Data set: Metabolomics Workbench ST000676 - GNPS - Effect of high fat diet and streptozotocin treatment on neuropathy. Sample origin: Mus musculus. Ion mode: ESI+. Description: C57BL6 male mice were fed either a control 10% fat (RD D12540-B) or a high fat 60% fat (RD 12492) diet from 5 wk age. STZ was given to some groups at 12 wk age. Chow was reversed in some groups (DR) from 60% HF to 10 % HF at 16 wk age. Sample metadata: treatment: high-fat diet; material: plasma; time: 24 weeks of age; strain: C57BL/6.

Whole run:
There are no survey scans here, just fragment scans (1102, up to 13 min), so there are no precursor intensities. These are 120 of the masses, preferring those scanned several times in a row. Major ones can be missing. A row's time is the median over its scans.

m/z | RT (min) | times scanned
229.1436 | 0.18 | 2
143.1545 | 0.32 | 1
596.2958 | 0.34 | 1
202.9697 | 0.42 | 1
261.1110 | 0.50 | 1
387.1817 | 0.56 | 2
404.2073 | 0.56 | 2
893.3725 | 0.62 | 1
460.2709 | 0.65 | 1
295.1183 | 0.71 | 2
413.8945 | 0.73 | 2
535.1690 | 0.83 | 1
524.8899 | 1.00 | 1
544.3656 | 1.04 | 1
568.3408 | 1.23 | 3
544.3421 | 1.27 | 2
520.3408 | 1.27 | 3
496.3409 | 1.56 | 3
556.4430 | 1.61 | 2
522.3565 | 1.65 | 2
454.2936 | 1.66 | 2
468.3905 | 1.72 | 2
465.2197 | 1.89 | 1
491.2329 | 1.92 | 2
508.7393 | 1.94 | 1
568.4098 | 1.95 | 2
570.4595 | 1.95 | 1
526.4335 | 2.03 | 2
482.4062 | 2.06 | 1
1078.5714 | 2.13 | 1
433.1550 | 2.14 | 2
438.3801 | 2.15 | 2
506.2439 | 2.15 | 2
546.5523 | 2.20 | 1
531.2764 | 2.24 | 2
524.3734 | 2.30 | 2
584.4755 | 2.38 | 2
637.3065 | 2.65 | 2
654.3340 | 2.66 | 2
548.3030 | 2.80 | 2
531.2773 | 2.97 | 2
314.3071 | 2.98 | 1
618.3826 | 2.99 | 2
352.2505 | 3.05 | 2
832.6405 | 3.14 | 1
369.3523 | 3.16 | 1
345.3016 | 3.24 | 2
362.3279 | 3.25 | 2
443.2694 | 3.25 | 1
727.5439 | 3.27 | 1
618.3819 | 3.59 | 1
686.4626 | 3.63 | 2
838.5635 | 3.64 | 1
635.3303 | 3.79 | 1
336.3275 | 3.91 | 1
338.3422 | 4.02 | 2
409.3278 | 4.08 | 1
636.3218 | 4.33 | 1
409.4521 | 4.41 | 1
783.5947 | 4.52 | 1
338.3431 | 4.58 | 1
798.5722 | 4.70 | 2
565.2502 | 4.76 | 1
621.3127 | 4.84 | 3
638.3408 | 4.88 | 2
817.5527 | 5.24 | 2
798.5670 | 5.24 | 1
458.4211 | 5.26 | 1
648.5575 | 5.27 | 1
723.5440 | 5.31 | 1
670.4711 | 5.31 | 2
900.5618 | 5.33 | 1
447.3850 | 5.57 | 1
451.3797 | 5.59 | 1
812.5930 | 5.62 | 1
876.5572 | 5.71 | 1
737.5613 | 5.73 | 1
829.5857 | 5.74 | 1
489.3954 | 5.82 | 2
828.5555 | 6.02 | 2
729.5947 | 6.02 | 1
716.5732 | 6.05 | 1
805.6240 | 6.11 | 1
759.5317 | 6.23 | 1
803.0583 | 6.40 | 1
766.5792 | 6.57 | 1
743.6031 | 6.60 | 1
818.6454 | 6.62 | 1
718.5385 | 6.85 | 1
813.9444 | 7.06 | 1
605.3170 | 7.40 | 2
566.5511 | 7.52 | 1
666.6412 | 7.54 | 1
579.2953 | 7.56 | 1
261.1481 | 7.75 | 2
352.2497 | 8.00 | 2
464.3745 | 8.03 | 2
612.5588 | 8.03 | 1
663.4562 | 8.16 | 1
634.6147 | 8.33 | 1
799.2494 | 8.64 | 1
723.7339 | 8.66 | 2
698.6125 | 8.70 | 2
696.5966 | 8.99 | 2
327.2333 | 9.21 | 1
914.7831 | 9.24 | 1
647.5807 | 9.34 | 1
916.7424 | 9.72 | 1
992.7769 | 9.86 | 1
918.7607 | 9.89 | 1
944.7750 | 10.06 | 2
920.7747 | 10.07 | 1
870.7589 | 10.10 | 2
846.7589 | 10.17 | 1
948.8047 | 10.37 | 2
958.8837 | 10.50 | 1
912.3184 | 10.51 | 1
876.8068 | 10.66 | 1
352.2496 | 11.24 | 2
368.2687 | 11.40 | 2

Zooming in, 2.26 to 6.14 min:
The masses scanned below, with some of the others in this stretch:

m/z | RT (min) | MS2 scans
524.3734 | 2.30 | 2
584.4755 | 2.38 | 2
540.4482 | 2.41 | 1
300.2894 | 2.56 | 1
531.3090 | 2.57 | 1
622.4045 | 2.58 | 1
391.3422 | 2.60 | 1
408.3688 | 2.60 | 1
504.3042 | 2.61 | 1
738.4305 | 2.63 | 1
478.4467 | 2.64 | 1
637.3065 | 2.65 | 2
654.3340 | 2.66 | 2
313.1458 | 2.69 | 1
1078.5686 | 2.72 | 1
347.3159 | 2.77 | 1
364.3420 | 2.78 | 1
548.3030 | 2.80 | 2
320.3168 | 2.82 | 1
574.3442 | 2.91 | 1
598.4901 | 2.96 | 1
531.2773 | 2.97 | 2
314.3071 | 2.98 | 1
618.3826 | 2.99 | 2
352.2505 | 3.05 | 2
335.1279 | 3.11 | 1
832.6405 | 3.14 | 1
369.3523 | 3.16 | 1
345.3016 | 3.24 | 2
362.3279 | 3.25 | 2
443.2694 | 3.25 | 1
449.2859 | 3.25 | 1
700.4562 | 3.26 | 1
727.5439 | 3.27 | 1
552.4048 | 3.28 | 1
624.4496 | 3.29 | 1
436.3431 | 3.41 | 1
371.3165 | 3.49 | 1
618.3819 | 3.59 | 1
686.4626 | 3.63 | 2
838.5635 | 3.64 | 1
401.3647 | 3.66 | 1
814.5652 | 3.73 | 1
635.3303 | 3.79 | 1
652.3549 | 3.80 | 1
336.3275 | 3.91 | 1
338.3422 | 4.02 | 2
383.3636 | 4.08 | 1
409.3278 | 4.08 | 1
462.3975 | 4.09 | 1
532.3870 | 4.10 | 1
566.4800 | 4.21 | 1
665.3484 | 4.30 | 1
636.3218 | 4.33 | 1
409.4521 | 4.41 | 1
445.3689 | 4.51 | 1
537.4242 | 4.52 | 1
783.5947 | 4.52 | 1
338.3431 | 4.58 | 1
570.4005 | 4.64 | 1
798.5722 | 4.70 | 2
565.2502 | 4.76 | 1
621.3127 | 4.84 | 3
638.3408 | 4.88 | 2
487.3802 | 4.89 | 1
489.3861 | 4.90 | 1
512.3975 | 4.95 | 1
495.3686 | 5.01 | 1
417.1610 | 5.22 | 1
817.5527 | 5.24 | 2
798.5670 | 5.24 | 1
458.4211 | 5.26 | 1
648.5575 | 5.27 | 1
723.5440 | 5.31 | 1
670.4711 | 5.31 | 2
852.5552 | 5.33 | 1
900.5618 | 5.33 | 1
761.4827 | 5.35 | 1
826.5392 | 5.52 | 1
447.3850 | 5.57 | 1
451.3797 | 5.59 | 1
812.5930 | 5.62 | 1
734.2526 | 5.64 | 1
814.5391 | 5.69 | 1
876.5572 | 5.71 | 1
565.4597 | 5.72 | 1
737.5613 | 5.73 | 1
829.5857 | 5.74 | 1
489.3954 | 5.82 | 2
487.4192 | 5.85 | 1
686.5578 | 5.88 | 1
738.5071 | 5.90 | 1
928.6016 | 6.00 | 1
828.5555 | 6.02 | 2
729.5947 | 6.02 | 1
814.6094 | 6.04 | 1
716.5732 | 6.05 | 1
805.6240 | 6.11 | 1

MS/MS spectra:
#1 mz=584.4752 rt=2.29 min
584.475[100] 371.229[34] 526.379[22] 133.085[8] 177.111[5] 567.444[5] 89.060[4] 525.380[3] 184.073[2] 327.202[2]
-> [M+NH4]+ of C30H62O9; a weak lead is CCCCCCCCCCCCCCOCCOCCOCCOCCOCCOCCOCCOCCO or something close to it. Likely class: Organooxygen compounds.
Possible structures for C30H62O9 [M+NH4]+ (probability):
- CCCCCCCCCCCCCCOCCOCCOCCOCCOCCOCCOCCOCCO 39%
- CCCCCCCCCCCCC(C)OCCOCCOCCOCCOCCOCCOCCOCCO (in silico) 5%
- none of these 56%
Assigned peaks:
- m/z 584.475 C30H66NO9+ (precursor)
- m/z 567.444 C30H63O9+ (NH3 lost)
- m/z 371.229 C16H35O9+
- m/z 327.202 C14H31O8+
- m/z 177.111 C8H17O4+
- m/z 133.085 C6H13O3+
- m/z 89.060 C4H9O2+

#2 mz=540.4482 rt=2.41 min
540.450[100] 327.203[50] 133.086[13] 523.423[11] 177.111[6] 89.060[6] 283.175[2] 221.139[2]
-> Likely formula C28H58O8 ([M+NH4]+, ion C28H62NO8+).
Possible structures for C28H58O8 [M+NH4]+ (probability):
- CCCCCCCCCCCCCCOCCOCCOCCOCCOCCOCCOCCO 26%
- CCCCCCCCCCCCC(C)OCCOCCOCCOCCOCCOCCOCCO (in silico) 6%
- none of these 68%
Assigned peaks:
- m/z 540.450 C28H62NO8+ (precursor)
- m/z 523.423 C28H59O8+ (NH3 lost)
- m/z 327.203 C14H31O8+
- m/z 283.175 C12H27O7+

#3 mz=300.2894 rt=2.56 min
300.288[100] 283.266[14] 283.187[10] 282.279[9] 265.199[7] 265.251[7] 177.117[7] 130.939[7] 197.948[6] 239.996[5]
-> The ion is C18H38NO2+.

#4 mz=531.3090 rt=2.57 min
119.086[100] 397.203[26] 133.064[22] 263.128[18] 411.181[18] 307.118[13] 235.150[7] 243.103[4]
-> Best ion formula, uncertain: C25H49NaO8P+. Another ion of the same compound would help confirm this.
Assigned peaks:
- m/z 243.103 C15H15O3+
- m/z 235.150 C18H19+
- m/z 133.064 C9H9O+
- m/z 119.086 C9H11+

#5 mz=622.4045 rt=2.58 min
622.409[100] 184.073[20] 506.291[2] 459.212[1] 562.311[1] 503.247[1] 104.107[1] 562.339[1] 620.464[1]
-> Likely formula C31H60NO9P ([M+H]+, ion C31H61NO9P+).
Assigned peaks:
- m/z 622.409 C31H61NO9P+ (precursor)
- m/z 506.291 C24H45NO8P+
- m/z 184.073 C5H15NO4P+
- m/z 104.107 C5H14NO+

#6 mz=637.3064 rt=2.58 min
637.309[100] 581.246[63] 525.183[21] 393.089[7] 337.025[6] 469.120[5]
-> Best ion formula, uncertain: C33H51O8P2+. Another ion of the same compound would help confirm this.
Assigned peaks:
- m/z 637.309 C33H51O8P2+ (precursor)
- m/z 581.246 C29H43O8P2+ (C4H8 lost)
- m/z 525.183 C25H35O8P2+
- m/z 469.120 C21H27O8P2+
- m/z 393.089 C15H23O8P2+

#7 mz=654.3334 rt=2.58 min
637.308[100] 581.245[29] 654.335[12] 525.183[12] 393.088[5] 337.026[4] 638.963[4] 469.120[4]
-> [M+NH4]+ of C33H50O8P2; best candidate, uncertain: CC(C)(C)c1ccc(OP2(=O)OCC3(CO2)COP(=O)(Oc2ccc(C(C)(C)C)cc2C(C)(C)C)OC3)c(C(C)(C)C)c1.
Possible structures for C33H50O8P2 [M+NH4]+ (probability):
- CC(C)(C)c1ccc(OP2(=O)OCC3(CO2)COP(=O)(Oc2ccc(C(C)(C)C)cc2C(C)(C)C)OC3)c(C(C)(C)C)c1 63%
- none of these 37%
Assigned peaks:
- m/z 654.335 C33H54NO8P2+ (precursor)
- m/z 637.308 C33H51O8P2+ (NH3 lost)
- m/z 581.245 C29H43O8P2+ (C4H11N lost)
- m/z 525.183 C25H35O8P2+

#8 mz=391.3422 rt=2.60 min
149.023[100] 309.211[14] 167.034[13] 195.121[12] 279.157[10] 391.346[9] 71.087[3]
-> The ion is C22H47O5+. Another ion of the same compound would help confirm this.

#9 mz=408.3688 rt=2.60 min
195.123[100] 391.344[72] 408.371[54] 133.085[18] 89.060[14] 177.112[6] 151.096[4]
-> [M+NH4]+ of C22H46O5; a weak lead is 2-[2-[2-(2-tetradecoxyethoxy)ethoxy]ethoxy]ethanol, CCCCCCCCCCCCCCOCCOCCOCCOCCO or something close to it. Likely class: Organooxygen compounds.
Assigned peaks:
- m/z 408.371 C22H50NO5+ (precursor)
- m/z 391.344 C22H47O5+ (NH3 lost)
- m/z 195.123 C8H19O5+

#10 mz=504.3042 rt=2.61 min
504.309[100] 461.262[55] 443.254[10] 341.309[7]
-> Tentatively the lipid LPE 18:0 (C23H48NO7P, [M+Na]+).
Assigned peaks:
- m/z 504.309 C23H48NNaO7P+ (precursor)
- m/z 461.262 C21H43NaO7P+ (C2H5N lost)
- m/z 443.254 C21H41NaO6P+ (C2H7NO lost)

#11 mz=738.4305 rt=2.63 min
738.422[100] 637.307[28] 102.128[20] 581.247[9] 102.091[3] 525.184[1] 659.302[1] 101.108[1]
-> Fragments with one fitting formula: 102.128 C6H16N+. Formula candidates: C35H64NO15+, score 0.39.

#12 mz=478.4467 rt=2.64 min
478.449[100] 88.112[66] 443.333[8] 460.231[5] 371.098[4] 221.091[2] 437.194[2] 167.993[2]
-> Fragments with one fitting formula: 88.112 C5H14N+. Formula candidates: C34H56N+, score 0.19.

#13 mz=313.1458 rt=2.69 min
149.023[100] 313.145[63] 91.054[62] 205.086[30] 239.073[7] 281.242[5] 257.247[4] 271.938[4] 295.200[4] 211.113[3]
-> Likely Benzyl butyl phthalate, CCCCOC(=O)c1ccccc1C(=O)OCc1ccccc1 or a close isomer (C19H20O4, [M+H]+). Likely class: Benzene and substituted derivatives.
Assigned peaks:
- m/z 313.145 C19H21O4+ (precursor)
- m/z 205.086 C12H13O3+
- m/z 149.023 C8H5O3+
- m/z 91.054 C7H7+

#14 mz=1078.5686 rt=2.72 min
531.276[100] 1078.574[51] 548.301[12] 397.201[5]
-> Best ion formula, uncertain: C66H80NO12+. Another ion of the same compound would help confirm this. Some main peaks are unassigned, so the spectrum may be mixed.

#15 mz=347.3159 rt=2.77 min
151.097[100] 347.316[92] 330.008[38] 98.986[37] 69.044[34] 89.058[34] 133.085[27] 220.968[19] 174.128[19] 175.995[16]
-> Best ion formula, uncertain: C20H43O4+.

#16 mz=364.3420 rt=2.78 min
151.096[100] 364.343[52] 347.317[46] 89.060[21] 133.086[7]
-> Likely 2-[2-(2-tetradecoxyethoxy)ethoxy]ethanol, CCCCCCCCCCCCCCOCCOCCOCCO or a close isomer (C20H42O4, [M+NH4]+). Likely class: Organooxygen compounds.
Assigned peaks:
- m/z 364.343 C20H46NO4+ (precursor)
- m/z 347.317 C20H43O4+ (NH3 lost)
- m/z 151.096 C6H15O4+

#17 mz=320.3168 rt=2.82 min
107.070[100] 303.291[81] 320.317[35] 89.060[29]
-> [M+NH4]+ of C18H38O3; a weak lead is 2-(2-tetradecoxyethoxy)ethanol, CCCCCCCCCCCCCCOCCOCCO or something close to it.
Assigned peaks:
- m/z 320.317 C18H42NO3+ (precursor)
- m/z 303.291 C18H39O3+ (NH3 lost)
- m/z 107.070 C4H11O3+

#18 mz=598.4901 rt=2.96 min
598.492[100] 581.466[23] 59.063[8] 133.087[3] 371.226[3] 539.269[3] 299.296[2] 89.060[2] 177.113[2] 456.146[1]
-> Likely formula C31H64O9 ([M+NH4]+, ion C31H68NO9+). Likely class: Organooxygen compounds.
Possible structures for C31H64O9 [M+NH4]+ (probability):
- CCCCCCCCCCCCCCCOCCOCCOCCOCCOCCOCCOCCOCCO 49%
- CC(C)CCCC(C)CCCC(C)CCOCCOCCOCCOCCOCCOCCOCCOCCO 5%
- none of these 46%
Assigned peaks:
- m/z 598.492 C31H68NO9+ (precursor)
- m/z 581.466 C31H65O9+ (NH3 lost)
- m/z 371.226 C16H35O9+
- m/z 299.296 C19H39O2+

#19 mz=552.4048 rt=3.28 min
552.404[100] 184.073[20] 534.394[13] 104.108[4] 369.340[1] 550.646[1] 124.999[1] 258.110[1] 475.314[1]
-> Level 3: LPC 20:0 | C28H58NO7P | [M+H]+. Branching and the place of the chain on the backbone are not determined.
Assigned peaks:
- m/z 552.404 C28H59NO7P+ (precursor)
- m/z 534.394 C28H57NO6P+ (H2O lost)
- m/z 184.073 C5H15NO4P+
- m/z 124.999 C2H6O4P+
- m/z 104.108 C5H14NO+

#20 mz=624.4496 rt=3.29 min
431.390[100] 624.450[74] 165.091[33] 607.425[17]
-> Likely formula C35H58O8 ([M+NH4]+, ion C35H62NO8+). Likely class: Prenol lipids.
Possible structures for C35H58O8 [M+NH4]+ (probability):
- Cc1c(C)c2c(c(C)c1OC1OC(C(=O)O)C(O)C(O)C1O)CCC(C)(CCCC(C)CCCC(C)CCCC(C)C)O2 (in silico) 23%
- none of these 77%
Assigned peaks:
- m/z 624.450 C35H62NO8+ (precursor)
- m/z 607.425 C35H59O8+ (NH3 lost)
- m/z 431.390 C29H51O2+
- m/z 165.091 C10H13O2+

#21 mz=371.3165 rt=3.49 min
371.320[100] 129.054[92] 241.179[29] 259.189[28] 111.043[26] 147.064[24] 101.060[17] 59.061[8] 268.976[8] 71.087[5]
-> Putatively Di(2-ethylhexyl) adipate (C22H42O4, [M+H]+): CCCCC(CC)COC(=O)CCCCC(=O)OCC(CC)CCCC. Compound class: Lipids and lipid-like molecules / Fatty Acyls.
Assigned peaks:
- m/z 371.320 C22H43O4+ (precursor)
- m/z 259.189 C14H27O4+ from *OC(=O)CCCCC(=O)OCC(CC)CCCC
- m/z 241.179 C14H25O3+ from *C(=O)CCCCC(=O)OCC(CC)CCCC
- m/z 147.064 C6H11O4+
- m/z 129.054 C6H9O3+
- m/z 111.043 C6H7O2+
- m/z 101.060 C5H9O2+

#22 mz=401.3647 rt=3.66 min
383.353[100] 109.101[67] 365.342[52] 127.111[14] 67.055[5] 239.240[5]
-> Likely formula C24H48O4 ([M+H]+, ion C24H49O4+). Likely class: Fatty Acyls.
Assigned peaks:
- m/z 383.353 C24H47O3+ (H2O lost)
- m/z 365.342 C24H45O2+ (2 H2O lost)
- m/z 127.111 C8H15O+
- m/z 109.101 C8H13+
- m/z 67.055 C5H7+

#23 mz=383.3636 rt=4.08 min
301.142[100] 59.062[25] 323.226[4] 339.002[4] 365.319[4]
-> Best ion formula, uncertain: C23H47N2O2+. Another ion of the same compound would help confirm this.

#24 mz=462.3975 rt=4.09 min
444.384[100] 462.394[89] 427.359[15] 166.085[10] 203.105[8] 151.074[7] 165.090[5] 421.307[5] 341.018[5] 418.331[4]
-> Best ion formula, uncertain: C29H52NO3+.
Assigned peaks:
- m/z 462.394 C29H52NO3+ (precursor)
- m/z 444.384 C29H50NO2+ (H2O lost)
- m/z 427.359 C29H47O2+ (H2O + NH3 lost)
- m/z 203.105 C13H15O2+
- m/z 166.085 C9H12NO2+
- m/z 165.090 C10H13O2+

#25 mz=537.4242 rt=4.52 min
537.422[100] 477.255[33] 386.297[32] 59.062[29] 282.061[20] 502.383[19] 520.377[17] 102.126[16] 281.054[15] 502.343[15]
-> Precursor loses H2O + NH3 to 502.383. Fragments with one fitting formula: 59.062 C2H7N2+.

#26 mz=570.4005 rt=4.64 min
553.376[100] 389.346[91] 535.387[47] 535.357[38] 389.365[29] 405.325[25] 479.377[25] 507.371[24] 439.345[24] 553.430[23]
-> Level 4: C30H53N5O4 | [M+Na]+.
Assigned peaks:
- m/z 553.376 C30H50N4NaO4+ (NH3 lost)
- m/z 507.371 C29H48N4NaO2+ (CH5NO2 lost)
- m/z 479.377 C30H47N4O+
- m/z 439.345 C27H43N4O+
- m/z 389.346 C20H45N4O3+

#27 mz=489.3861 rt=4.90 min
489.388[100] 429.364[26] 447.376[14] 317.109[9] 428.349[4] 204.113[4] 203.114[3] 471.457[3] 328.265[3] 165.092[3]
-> Precursor loses C2H2O to 447.376, C2H4O2 to 429.364.

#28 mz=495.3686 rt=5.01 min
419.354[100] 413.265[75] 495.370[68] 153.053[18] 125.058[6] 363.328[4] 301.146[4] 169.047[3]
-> Best ion formula, uncertain: C29H51O6+. Another ion of the same compound would help confirm this.
Assigned peaks:
- m/z 495.370 C29H51O6+ (precursor)
- m/z 419.354 C27H47O3+ (C2H4O3 lost)

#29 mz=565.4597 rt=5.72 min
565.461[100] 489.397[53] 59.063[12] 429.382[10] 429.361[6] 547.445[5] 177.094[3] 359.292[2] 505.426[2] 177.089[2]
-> Ion C33H61N2O5+; neutral C33H60N2O5, RDBE 5; structure open.
Assigned peaks:
- m/z 565.461 C33H61N2O5+ (precursor)
- m/z 547.445 C33H59N2O4+ (H2O lost)
- m/z 489.397 C31H53O4+ (C2H8N2O lost)
- m/z 429.382 C28H49N2O+

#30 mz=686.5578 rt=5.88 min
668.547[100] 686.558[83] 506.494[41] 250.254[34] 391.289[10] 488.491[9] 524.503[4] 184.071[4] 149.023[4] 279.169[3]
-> Tentatively the lipid HexCer 33:1;O2 (C39H75NO8, [M+H]+).
Assigned peaks:
- m/z 686.558 C39H76NO8+ (precursor)
- m/z 668.547 C39H74NO7+ (H2O lost)
- m/z 524.503 C33H66NO3+
- m/z 506.494 C33H64NO2+
- m/z 250.254 C17H32N+

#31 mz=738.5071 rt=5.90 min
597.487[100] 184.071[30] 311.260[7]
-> The ion is C41H73NO8P+. Likely class: Glycerophospholipids.
Assigned peaks:
- m/z 597.487 C39H65O4+
- m/z 311.260 C19H35O3+

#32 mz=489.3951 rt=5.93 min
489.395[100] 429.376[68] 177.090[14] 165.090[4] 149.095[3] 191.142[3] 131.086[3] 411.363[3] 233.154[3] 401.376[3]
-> Best ion formula, uncertain: C31H53O4+. This scan alone may not settle the call.
Assigned peaks:
- m/z 489.395 C31H53O4+ (precursor)
- m/z 429.376 C29H49O2+ (C2H4O2 lost)
- m/z 411.363 C29H47O+ (C2H6O3 lost)
- m/z 401.376 C28H49O+ (C3H4O3 lost)
- m/z 233.154 C15H21O2+
- m/z 191.142 C13H19O+
- m/z 177.090 C11H13O2+
- m/z 149.095 C10H13O+
- m/z 131.086 C10H11+

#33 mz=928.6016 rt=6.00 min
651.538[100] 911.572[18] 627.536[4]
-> Tentatively the lipid PI 40:6 (C49H83O13P, [M+NH4]+).
Assigned peaks:
- m/z 627.536 C41H71O4+

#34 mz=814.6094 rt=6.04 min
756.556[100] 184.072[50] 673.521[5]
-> Best ion formula, uncertain: C47H86NNaO6P+. Another ion of the same compound would help confirm this.

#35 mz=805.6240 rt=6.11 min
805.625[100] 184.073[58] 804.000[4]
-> Likely formula C47H85N2O6P ([M+H]+, ion C47H86N2O6P+). Likely class: Sphingolipids.
Assigned peaks:
- m/z 805.625 C47H86N2O6P+ (precursor)
- m/z 184.073 C5H15NO4P+

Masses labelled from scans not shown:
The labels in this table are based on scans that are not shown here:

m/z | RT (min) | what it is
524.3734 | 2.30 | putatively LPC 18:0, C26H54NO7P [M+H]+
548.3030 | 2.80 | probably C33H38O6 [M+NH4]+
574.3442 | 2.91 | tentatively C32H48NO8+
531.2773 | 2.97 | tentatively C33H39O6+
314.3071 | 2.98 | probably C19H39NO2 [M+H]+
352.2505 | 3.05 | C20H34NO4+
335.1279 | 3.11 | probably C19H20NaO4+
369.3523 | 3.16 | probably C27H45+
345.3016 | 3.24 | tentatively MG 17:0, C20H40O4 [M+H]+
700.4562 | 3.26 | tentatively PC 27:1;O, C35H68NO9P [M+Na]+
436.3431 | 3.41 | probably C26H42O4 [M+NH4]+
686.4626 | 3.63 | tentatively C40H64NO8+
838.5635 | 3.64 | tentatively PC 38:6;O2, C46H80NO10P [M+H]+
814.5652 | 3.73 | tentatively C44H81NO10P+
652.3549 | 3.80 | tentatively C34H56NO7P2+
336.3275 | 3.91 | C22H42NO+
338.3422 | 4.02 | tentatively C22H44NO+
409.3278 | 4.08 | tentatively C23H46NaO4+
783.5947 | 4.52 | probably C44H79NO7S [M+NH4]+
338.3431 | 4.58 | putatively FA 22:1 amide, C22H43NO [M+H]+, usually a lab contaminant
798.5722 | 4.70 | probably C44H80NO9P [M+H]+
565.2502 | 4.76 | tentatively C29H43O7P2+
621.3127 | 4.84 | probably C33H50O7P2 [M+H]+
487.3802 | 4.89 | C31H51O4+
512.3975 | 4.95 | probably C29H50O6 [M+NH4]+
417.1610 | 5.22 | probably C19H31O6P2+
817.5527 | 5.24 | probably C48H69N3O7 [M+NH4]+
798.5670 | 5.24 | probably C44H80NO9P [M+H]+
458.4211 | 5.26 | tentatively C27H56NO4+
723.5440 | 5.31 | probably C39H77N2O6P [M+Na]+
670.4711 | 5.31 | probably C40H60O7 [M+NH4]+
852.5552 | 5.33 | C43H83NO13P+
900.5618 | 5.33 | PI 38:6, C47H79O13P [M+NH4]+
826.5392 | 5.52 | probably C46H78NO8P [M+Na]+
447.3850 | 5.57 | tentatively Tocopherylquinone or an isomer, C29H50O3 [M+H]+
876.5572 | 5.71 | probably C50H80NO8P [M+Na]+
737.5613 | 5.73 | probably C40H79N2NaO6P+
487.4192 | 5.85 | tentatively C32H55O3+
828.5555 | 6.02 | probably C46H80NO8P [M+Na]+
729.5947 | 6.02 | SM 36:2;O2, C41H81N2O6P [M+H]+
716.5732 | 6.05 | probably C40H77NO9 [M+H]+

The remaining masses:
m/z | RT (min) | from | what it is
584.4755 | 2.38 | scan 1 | tentatively CCCCCCCCCCCCCCOCCOCCOCCOCCOCCOCCOCCOCCO or an isomer, C30H62O9 [M+NH4]+, usually a lab contaminant
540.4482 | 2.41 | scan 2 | probably C28H58O8 [M+NH4]+, in a PEG-type series, so probably a contaminant
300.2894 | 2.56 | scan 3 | probably C18H38NO2+
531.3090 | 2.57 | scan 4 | tentatively C25H49NaO8P+
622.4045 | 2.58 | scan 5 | probably C31H60NO9P [M+H]+
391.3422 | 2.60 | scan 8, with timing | probably [M+H]+ of the molecule that gives 408.3688 (C22H46O5), usually a lab contaminant
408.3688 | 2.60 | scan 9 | tentatively 2-[2-[2-(2-tetradecoxyethoxy)ethoxy]ethoxy]ethanol or an isomer, C22H46O5 [M+NH4]+, usually a lab contaminant
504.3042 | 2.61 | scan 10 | tentatively LPE 18:0, C23H48NO7P [M+Na]+
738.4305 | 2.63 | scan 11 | unassigned
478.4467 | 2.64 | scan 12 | unassigned
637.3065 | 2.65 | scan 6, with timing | probably [M+H]+ of the molecule that gives 654.3340 (C33H50O8P2), usually a lab contaminant
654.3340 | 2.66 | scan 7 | tentatively CC(C)(C)c1ccc(OP2(=O)OCC3(CO2)COP(=O)(Oc2ccc(C(C)(C)C)cc2C(C)(C)C)OC3)c(C(C)(C)C)c1, C33H50O8P2 [M+NH4]+, usually a lab contaminant
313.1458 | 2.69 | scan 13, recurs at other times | likely Benzyl butyl phthalate or an isomer, C19H20O4 [M+H]+, usually a lab contaminant (perhaps background, or a peak's tail)
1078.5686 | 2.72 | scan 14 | tentatively C66H80NO12+ (the spectrum may be mixed)
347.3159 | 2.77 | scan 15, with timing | probably [M+H]+ of the molecule that gives 364.3420 (likely 2-[2-(2-tetradecoxyethoxy)ethoxy]ethanol or an isomer), usually a lab contaminant
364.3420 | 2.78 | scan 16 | likely 2-[2-(2-tetradecoxyethoxy)ethoxy]ethanol or an isomer, C20H42O4 [M+NH4]+, usually a lab contaminant
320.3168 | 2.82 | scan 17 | tentatively 2-(2-tetradecoxyethoxy)ethanol or an isomer, C18H38O3 [M+NH4]+, usually a lab contaminant
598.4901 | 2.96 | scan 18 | probably C31H64O9 [M+NH4]+
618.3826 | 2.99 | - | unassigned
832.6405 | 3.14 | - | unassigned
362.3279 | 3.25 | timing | probably [M+NH4]+ of the molecule that gives 345.3016 (tentatively MG 17:0)
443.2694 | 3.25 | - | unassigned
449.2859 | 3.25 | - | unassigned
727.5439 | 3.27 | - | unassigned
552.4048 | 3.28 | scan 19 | LPC 20:0, C28H58NO7P [M+H]+
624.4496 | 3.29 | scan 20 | probably C35H58O8 [M+NH4]+
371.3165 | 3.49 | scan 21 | putatively Di(2-ethylhexyl) adipate, C22H42O4 [M+H]+, usually a lab contaminant
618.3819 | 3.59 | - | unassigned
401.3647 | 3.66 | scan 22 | probably C24H48O4 [M+H]+
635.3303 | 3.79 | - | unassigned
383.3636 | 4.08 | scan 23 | tentatively C23H47N2O2+
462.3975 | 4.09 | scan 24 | tentatively C29H52NO3+
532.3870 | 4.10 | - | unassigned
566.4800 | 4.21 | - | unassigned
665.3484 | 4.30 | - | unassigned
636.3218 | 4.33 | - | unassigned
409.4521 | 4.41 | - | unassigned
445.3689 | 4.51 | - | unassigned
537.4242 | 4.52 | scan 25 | unassigned
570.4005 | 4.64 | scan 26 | probably C30H53N5O4 [M+Na]+
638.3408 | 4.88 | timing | probably [M+NH4]+ of the molecule that gives 621.3127 (C33H50O7P2)
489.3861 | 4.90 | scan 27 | unassigned
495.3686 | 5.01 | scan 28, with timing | probably [M+H]+ of the molecule that gives 512.3975 (C29H50O6)
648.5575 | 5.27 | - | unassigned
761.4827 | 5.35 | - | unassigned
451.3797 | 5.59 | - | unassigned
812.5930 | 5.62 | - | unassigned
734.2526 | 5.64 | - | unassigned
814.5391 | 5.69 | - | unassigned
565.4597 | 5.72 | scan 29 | C33H61N2O5+
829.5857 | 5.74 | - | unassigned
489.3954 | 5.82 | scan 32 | tentatively C31H53O4+
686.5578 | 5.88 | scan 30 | tentatively HexCer 33:1;O2, C39H75NO8 [M+H]+
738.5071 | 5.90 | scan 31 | C41H73NO8P+
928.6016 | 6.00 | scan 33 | tentatively PI 40:6, C49H83O13P [M+NH4]+
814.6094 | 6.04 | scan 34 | tentatively C47H86NNaO6P+
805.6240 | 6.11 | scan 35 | probably C47H85N2O6P [M+H]+

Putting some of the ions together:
- At 2.60 min, 2 masses probably come from one molecule, tentatively 2-[2-[2-(2-tetradecoxyethoxy)ethoxy]ethoxy]ethanol or an isomer (C22H46O5), usually a lab contaminant: 408.3688 [M+NH4]+ and 391.3422 [M+H]+.
- At 2.66 min, 2 masses probably come from one molecule, tentatively CC(C)(C)c1ccc(OP2(=O)OCC3(CO2)COP(=O)(Oc2ccc(C(C)(C)C)cc2C(C)(C)C)OC3)c(C(C)(C)C)c1 (C33H50O8P2), usually a lab contaminant: 654.3340 [M+NH4]+ and 637.3065 [M+H]+.
- At 2.78 min, 2 masses probably come from one molecule, likely 2-[2-(2-tetradecoxyethoxy)ethoxy]ethanol or an isomer (C20H42O4), usually a lab contaminant: 364.3420 [M+NH4]+ and 347.3159 [M+H]+.
- At 3.24 min, 2 masses probably come from one molecule, tentatively MG 17:0 (C20H40O4): 345.3016 [M+H]+ and 362.3279 [M+NH4]+.
- At 4.84 min, 2 masses probably come from one molecule, C33H50O7P2: 621.3127 [M+H]+ and 638.3408 [M+NH4]+.
- At 4.95 min, 2 masses probably come from one molecule, C29H50O6: 512.3975 [M+NH4]+ and 495.3686 [M+H]+.